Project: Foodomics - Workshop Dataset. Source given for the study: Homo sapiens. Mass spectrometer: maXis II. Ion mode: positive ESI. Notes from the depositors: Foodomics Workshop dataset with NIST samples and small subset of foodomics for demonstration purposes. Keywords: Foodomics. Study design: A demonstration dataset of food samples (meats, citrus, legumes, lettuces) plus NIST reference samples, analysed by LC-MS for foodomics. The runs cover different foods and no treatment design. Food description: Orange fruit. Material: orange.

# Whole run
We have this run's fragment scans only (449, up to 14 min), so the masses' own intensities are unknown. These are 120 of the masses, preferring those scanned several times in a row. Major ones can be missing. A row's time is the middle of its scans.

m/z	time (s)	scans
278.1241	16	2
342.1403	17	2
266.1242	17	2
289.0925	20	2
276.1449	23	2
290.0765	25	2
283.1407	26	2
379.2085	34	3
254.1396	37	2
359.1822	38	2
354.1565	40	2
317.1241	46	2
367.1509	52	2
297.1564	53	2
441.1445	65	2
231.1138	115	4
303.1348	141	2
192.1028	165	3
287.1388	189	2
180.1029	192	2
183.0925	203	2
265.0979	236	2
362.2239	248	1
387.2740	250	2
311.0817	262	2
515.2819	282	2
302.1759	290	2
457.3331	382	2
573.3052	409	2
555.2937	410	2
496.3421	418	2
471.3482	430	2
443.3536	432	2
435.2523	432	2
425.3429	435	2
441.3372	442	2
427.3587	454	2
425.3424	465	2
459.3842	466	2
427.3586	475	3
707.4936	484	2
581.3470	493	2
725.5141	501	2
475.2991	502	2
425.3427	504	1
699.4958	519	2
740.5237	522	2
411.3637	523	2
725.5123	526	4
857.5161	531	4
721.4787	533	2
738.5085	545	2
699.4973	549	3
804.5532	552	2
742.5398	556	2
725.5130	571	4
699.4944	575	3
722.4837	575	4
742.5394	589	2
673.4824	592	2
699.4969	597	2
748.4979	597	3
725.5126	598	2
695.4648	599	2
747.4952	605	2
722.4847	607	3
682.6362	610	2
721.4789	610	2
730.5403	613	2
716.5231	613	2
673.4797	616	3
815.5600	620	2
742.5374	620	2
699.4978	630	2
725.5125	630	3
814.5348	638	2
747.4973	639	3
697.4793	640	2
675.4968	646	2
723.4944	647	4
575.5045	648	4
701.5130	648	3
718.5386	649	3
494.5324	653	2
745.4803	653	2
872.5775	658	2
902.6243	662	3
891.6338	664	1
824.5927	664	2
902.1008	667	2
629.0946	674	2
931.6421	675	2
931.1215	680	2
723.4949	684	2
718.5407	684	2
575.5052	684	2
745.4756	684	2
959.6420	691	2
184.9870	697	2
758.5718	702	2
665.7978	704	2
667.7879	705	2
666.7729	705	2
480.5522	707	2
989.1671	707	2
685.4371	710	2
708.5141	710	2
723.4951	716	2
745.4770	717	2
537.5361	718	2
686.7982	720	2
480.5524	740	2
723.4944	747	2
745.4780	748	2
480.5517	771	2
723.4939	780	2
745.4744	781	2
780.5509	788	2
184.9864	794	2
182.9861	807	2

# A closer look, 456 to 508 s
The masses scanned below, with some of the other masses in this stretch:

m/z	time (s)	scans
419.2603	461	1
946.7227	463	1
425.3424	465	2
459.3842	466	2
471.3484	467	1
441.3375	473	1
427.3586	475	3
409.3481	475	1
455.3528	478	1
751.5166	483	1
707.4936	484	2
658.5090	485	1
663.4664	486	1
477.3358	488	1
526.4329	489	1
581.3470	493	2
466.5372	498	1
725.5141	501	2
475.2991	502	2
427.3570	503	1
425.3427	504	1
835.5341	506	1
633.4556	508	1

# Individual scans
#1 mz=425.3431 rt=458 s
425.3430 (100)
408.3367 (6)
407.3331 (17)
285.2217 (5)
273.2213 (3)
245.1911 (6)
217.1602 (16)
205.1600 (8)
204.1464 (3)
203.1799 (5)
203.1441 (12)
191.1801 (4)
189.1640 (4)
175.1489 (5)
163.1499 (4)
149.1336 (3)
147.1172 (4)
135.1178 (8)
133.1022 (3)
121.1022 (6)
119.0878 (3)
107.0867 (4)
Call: Ion C29H45O2+, likely [M+H]+ of C29H44O2; structure open.
Peak assignments: 107.0867 C8H11+; 121.1022 C9H13+; 133.1022 C10H13+; 135.1178 C10H15+; 147.1172 C11H15+; 149.1336 C11H17+; 163.1499 C12H19+; 175.1489 C13H19+; 189.1640 C14H21+; 191.1801 C14H23+; 203.1441 C14H19O+; 203.1799 C15H23+; 205.1600 C14H21O+; 217.1602 C15H21O+; 245.1911 C17H25O+; 285.2217 C20H29O+; 407.3331 C29H43O+; 425.3430 C29H45O2+ (precursor)

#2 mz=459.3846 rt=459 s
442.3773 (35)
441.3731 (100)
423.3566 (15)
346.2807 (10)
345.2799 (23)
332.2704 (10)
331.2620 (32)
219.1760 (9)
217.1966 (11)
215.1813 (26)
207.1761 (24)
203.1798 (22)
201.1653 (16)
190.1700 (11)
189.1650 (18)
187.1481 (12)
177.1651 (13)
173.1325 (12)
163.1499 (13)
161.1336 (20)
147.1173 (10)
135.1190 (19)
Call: Ion C30H51O3+, likely [M+H]+ of C30H50O3; structure open.
Peak assignments: 147.1173 C11H15+; 161.1336 C12H17+; 163.1499 C12H19+; 173.1325 C13H17+; 177.1651 C13H21+; 189.1650 C14H21+; 201.1653 C15H21+; 203.1798 C15H23+; 207.1761 C14H23O+; 215.1813 C16H23+; 217.1966 C16H25+; 219.1760 C15H23O+; 345.2799 C23H37O2+; 441.3731 C30H49O2+

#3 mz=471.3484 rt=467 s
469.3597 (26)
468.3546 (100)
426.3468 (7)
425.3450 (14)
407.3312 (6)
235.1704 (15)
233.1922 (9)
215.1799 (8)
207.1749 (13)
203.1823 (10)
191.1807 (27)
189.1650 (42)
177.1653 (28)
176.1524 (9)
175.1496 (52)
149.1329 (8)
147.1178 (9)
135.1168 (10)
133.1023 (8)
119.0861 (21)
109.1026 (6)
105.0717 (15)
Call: Ion C30H47O4+, likely [M+H]+ of C30H46O4; structure open.
Peak assignments: 109.1026 C8H13+; 119.0861 C9H11+; 133.1023 C10H13+; 135.1168 C10H15+; 147.1178 C11H15+; 149.1329 C11H17+; 175.1496 C13H19+; 177.1653 C13H21+; 189.1650 C14H21+; 191.1807 C14H23+; 207.1749 C14H23O+; 215.1799 C16H23+; 233.1922 C16H25O+; 235.1704 C15H23O2+; 407.3312 C29H43O+; 425.3450 C29H45O2+

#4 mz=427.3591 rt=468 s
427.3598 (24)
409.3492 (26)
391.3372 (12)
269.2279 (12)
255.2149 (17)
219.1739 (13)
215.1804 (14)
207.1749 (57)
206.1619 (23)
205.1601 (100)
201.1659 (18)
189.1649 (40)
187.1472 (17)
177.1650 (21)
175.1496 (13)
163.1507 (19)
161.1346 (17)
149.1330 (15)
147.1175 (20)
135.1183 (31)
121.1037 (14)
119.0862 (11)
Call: Composition C29H47O2+; not identified further. Likely class: Prenol lipids.
Peak assignments: 119.0862 C9H11+; 135.1183 C10H15+; 147.1175 C11H15+; 149.1330 C11H17+; 175.1496 C13H19+; 177.1650 C13H21+; 189.1649 C14H21+; 201.1659 C15H21+; 205.1601 C14H21O+; 207.1749 C14H23O+; 215.1804 C16H23+; 269.2279 C20H29+; 391.3372 C29H43+; 409.3492 C29H45O+; 427.3598 C29H47O2+ (precursor)

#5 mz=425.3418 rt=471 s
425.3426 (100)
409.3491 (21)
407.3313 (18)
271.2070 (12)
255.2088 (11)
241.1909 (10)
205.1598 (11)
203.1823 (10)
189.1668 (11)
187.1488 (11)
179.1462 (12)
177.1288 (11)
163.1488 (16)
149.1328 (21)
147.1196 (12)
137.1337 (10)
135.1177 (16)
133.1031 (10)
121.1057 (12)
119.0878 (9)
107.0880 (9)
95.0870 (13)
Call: Composition C29H45O2+; not identified further.

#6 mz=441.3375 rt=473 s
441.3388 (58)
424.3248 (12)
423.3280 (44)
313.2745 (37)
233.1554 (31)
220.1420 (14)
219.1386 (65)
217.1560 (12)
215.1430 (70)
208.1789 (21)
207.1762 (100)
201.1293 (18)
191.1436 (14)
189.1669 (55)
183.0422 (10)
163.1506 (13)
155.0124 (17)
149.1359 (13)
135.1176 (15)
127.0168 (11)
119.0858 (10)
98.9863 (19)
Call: Composition C29H45O3+; not identified further.
Structure candidates for C29H44O3 [M+H]+, most likely first: Pfaffic acid, CC12CCC3(C(=O)O)C(C1)C1=CCC4C5(C)CCC(O)C(C)(C)C5CCC4(C)C1(C)CC23, p=0.13; CC12CC(C(=O)O)C3C(C1)C1=CCC4C5(C)CCC(O)C(C)(C)C5CCC4(C)C1(C)CC32, p=0.07; none of these, p=0.80
Peak assignments: 119.0858 C9H11+; 135.1176 C10H15+; 191.1436 C13H19O+; 201.1293 C14H17O+; 207.1762 C14H23O+; 219.1386 C14H19O2+; 233.1554 C15H21O2+; 313.2745 C19H37O3+; 423.3280 C29H43O2+; 441.3388 C29H45O3+ (precursor)

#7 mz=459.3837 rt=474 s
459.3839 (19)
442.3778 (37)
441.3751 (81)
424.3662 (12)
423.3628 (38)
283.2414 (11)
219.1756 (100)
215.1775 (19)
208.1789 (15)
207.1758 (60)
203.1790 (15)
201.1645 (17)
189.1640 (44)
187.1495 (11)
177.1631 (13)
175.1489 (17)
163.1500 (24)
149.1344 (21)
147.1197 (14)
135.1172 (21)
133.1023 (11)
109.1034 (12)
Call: Composition C30H51O3+; not identified further.
Peak assignments: 133.1023 C10H13+; 135.1172 C10H15+; 163.1500 C12H19+; 175.1489 C13H19+; 187.1495 C14H19+; 189.1640 C14H21+; 201.1645 C15H21+; 207.1758 C14H23O+; 219.1756 C15H23O+; 423.3628 C30H47O+; 441.3751 C30H49O2+; 459.3839 C30H51O3+ (precursor)

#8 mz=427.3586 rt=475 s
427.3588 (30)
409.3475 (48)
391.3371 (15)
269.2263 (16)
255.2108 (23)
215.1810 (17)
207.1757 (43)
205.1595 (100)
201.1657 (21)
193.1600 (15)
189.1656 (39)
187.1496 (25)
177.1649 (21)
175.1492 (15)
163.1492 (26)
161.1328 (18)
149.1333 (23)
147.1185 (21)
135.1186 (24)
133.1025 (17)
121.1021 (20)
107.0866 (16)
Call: Composition C29H47O2+; not identified further. Likely class: Prenol lipids.
Peak assignments: 107.0866 C8H11+; 121.1021 C9H13+; 133.1025 C10H13+; 135.1186 C10H15+; 147.1185 C11H15+; 149.1333 C11H17+; 161.1328 C12H17+; 163.1492 C12H19+; 175.1492 C13H19+; 177.1649 C13H21+; 187.1496 C14H19+; 189.1656 C14H21+; 193.1600 C13H21O+; 201.1657 C15H21+; 205.1595 C14H21O+; 207.1757 C14H23O+; 215.1810 C16H23+; 391.3371 C29H43+; 409.3475 C29H45O+; 427.3588 C29H47O2+ (precursor)

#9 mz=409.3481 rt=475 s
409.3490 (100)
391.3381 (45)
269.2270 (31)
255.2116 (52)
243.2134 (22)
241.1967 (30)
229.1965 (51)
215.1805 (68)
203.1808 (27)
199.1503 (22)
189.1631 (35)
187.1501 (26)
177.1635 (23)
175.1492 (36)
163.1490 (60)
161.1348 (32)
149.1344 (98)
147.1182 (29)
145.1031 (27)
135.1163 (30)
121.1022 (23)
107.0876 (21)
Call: Composition C29H45O+; not identified further.
Peak assignments: 121.1022 C9H13+; 147.1182 C11H15+; 163.1490 C12H19+; 175.1492 C13H19+; 187.1501 C14H19+; 199.1503 C15H19+; 203.1808 C15H23+; 215.1805 C16H23+; 229.1965 C17H25+; 241.1967 C18H25+; 243.2134 C18H27+; 255.2116 C19H27+; 269.2270 C20H29+; 391.3381 C29H43+; 409.3490 C29H45O+ (precursor)

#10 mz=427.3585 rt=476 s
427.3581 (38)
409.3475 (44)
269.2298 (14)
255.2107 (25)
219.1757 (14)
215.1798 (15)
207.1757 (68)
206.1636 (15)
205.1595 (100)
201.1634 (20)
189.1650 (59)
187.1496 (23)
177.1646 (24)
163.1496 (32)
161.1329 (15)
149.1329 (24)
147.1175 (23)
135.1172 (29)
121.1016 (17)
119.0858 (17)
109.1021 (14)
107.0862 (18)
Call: Composition C29H47O2+; not identified further.
Peak assignments: 107.0862 C8H11+; 109.1021 C8H13+; 119.0858 C9H11+; 121.1016 C9H13+; 135.1172 C10H15+; 147.1175 C11H15+; 149.1329 C11H17+; 161.1329 C12H17+; 163.1496 C12H19+; 177.1646 C13H21+; 187.1496 C14H19+; 189.1650 C14H21+; 205.1595 C14H21O+; 207.1757 C14H23O+; 215.1798 C16H23+; 219.1757 C15H23O+; 409.3475 C29H45O+; 427.3581 C29H47O2+ (precursor)

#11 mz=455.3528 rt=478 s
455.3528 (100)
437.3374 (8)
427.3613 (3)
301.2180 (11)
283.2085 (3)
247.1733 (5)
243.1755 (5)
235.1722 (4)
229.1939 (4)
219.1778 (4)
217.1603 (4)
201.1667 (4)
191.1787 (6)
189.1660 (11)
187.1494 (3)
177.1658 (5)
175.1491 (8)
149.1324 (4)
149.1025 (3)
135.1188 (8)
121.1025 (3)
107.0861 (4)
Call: Composition C30H47O3+; not identified further.

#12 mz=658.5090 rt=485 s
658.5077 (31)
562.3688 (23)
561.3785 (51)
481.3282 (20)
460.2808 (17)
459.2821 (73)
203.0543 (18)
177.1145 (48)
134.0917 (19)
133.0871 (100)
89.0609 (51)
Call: Small ions: 133.0871 C6H13O3+, 89.0609 C4H9O2+. Possible markers: 133.0871 (polyethylene glycol unit), 89.0609 (polyethylene glycol unit).

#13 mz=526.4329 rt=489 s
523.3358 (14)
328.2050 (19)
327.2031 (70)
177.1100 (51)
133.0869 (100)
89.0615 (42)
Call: Ion formula probably C27H60NO8+. The call may need more than this one scan.
Structure candidates for C27H56O8 [M+NH4]+, most likely first: CCCCCCCCCCCCCOCCOCCOCCOCCOCCOCCOCCO, p=0.13; CC(C)CCCCCCCCCCOCCOCCOCCOCCOCCOCCOCCO, p=0.10; none of these, p=0.77
Peak assignments: 327.2031 C14H31O8+

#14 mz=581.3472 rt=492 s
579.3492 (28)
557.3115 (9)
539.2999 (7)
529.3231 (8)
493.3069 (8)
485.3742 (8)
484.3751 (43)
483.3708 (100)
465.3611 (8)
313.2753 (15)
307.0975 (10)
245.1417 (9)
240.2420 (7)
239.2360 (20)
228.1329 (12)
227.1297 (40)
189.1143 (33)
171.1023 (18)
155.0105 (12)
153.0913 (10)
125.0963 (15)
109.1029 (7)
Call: Neutral losses: H3PO4 to 483.3708. Candidate ion formulas, none certain: C29H50N4O6P+, score 0.11.

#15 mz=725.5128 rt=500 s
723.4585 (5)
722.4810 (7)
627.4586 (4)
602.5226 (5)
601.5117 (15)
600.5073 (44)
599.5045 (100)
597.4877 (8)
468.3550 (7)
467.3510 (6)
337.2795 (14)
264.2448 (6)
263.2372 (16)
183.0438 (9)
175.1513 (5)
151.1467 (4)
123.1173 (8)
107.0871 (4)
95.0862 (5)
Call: Ion C41H74O8P+, likely [M+H]+ of C41H73O8P; structure open.
Peak assignments: 95.0862 C7H11+; 107.0871 C8H11+; 123.1173 C9H15+; 263.2372 C18H31O+; 467.3510 C24H52O6P+; 599.5045 C39H67O4+; 627.4586 C39H64O4P+

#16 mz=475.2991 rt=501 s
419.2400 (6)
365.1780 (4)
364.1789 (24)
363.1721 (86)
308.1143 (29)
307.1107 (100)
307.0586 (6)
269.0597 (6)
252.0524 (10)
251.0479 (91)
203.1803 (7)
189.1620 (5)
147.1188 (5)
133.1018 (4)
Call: Ion C28H44O4P+, likely [M+H]+ of C28H43O4P; structure open.
Peak assignments: 133.1018 C10H13+; 203.1803 C15H23+; 251.0479 C12H12O4P+; 307.1107 C16H20O4P+; 363.1721 C20H28O4P+

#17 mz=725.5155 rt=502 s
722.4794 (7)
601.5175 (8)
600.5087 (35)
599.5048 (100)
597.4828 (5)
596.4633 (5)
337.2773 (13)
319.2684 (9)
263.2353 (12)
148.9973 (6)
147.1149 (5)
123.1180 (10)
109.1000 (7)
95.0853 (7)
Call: Ion C41H74O8P+, likely [M+H]+ of C41H73O8P; structure open.
Peak assignments: 95.0853 C7H11+; 123.1180 C9H15+; 337.2773 C21H37O3+; 599.5048 C39H67O4+

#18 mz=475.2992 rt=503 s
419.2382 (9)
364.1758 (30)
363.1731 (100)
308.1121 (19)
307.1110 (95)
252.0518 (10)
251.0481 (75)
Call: Ion C28H44O4P+, likely [M+H]+ of C28H43O4P; structure open. Likely class: Organic phosphoric acids and derivatives.
Peak assignments: 251.0481 C12H12O4P+; 307.1110 C16H20O4P+; 363.1731 C20H28O4P+; 419.2382 C24H36O4P+

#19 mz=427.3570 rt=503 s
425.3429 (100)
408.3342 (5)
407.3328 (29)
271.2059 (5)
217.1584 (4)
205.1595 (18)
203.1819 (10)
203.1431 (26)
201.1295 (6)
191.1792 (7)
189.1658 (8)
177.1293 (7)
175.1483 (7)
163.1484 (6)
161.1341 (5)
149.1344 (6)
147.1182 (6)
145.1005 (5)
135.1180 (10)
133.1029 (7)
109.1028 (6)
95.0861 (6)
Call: Ion formula probably C29H47O2+.

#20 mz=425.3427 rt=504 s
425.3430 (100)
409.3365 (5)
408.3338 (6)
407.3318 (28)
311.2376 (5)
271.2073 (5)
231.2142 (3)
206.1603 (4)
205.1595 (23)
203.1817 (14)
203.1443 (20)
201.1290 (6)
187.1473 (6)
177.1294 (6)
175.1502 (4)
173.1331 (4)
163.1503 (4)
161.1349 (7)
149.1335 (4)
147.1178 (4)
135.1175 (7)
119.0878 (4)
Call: Ion C29H45O2+, likely [M+H]+ of C29H44O2; structure open.
Peak assignments: 135.1175 C10H15+; 147.1178 C11H15+; 149.1335 C11H17+; 173.1331 C13H17+; 201.1290 C14H17O+; 203.1443 C14H19O+; 205.1595 C14H21O+; 271.2073 C19H27O+; 311.2376 C22H31O+; 407.3318 C29H43O+

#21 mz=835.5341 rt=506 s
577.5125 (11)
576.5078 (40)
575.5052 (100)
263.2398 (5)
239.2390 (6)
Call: Ion C43H80O13P+, likely [M+H]+ of C43H79O13P; structure open.
Peak assignments: 239.2390 C16H31O+; 263.2398 C18H31O+; 575.5052 C37H67O4+

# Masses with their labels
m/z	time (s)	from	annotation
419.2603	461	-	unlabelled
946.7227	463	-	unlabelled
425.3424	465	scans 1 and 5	probably C29H44O2 [M+H]+
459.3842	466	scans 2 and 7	probably C30H50O3 [M+H]+
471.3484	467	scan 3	probably C30H46O4 [M+H]+
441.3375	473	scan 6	C29H45O3+
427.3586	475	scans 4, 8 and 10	C29H47O2+
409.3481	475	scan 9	C29H45O+
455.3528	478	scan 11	probably C30H47O3+
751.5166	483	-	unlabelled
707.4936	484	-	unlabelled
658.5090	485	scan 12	unlabelled
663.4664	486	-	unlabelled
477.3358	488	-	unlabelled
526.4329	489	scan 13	tentatively C27H60NO8+
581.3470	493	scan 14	unlabelled
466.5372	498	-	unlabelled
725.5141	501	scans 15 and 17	probably C41H73O8P [M+H]+
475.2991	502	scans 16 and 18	probably C28H43O4P [M+H]+
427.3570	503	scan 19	tentatively C29H47O2+
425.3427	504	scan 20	probably C29H44O2 [M+H]+
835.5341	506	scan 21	probably C43H79O13P [M+H]+
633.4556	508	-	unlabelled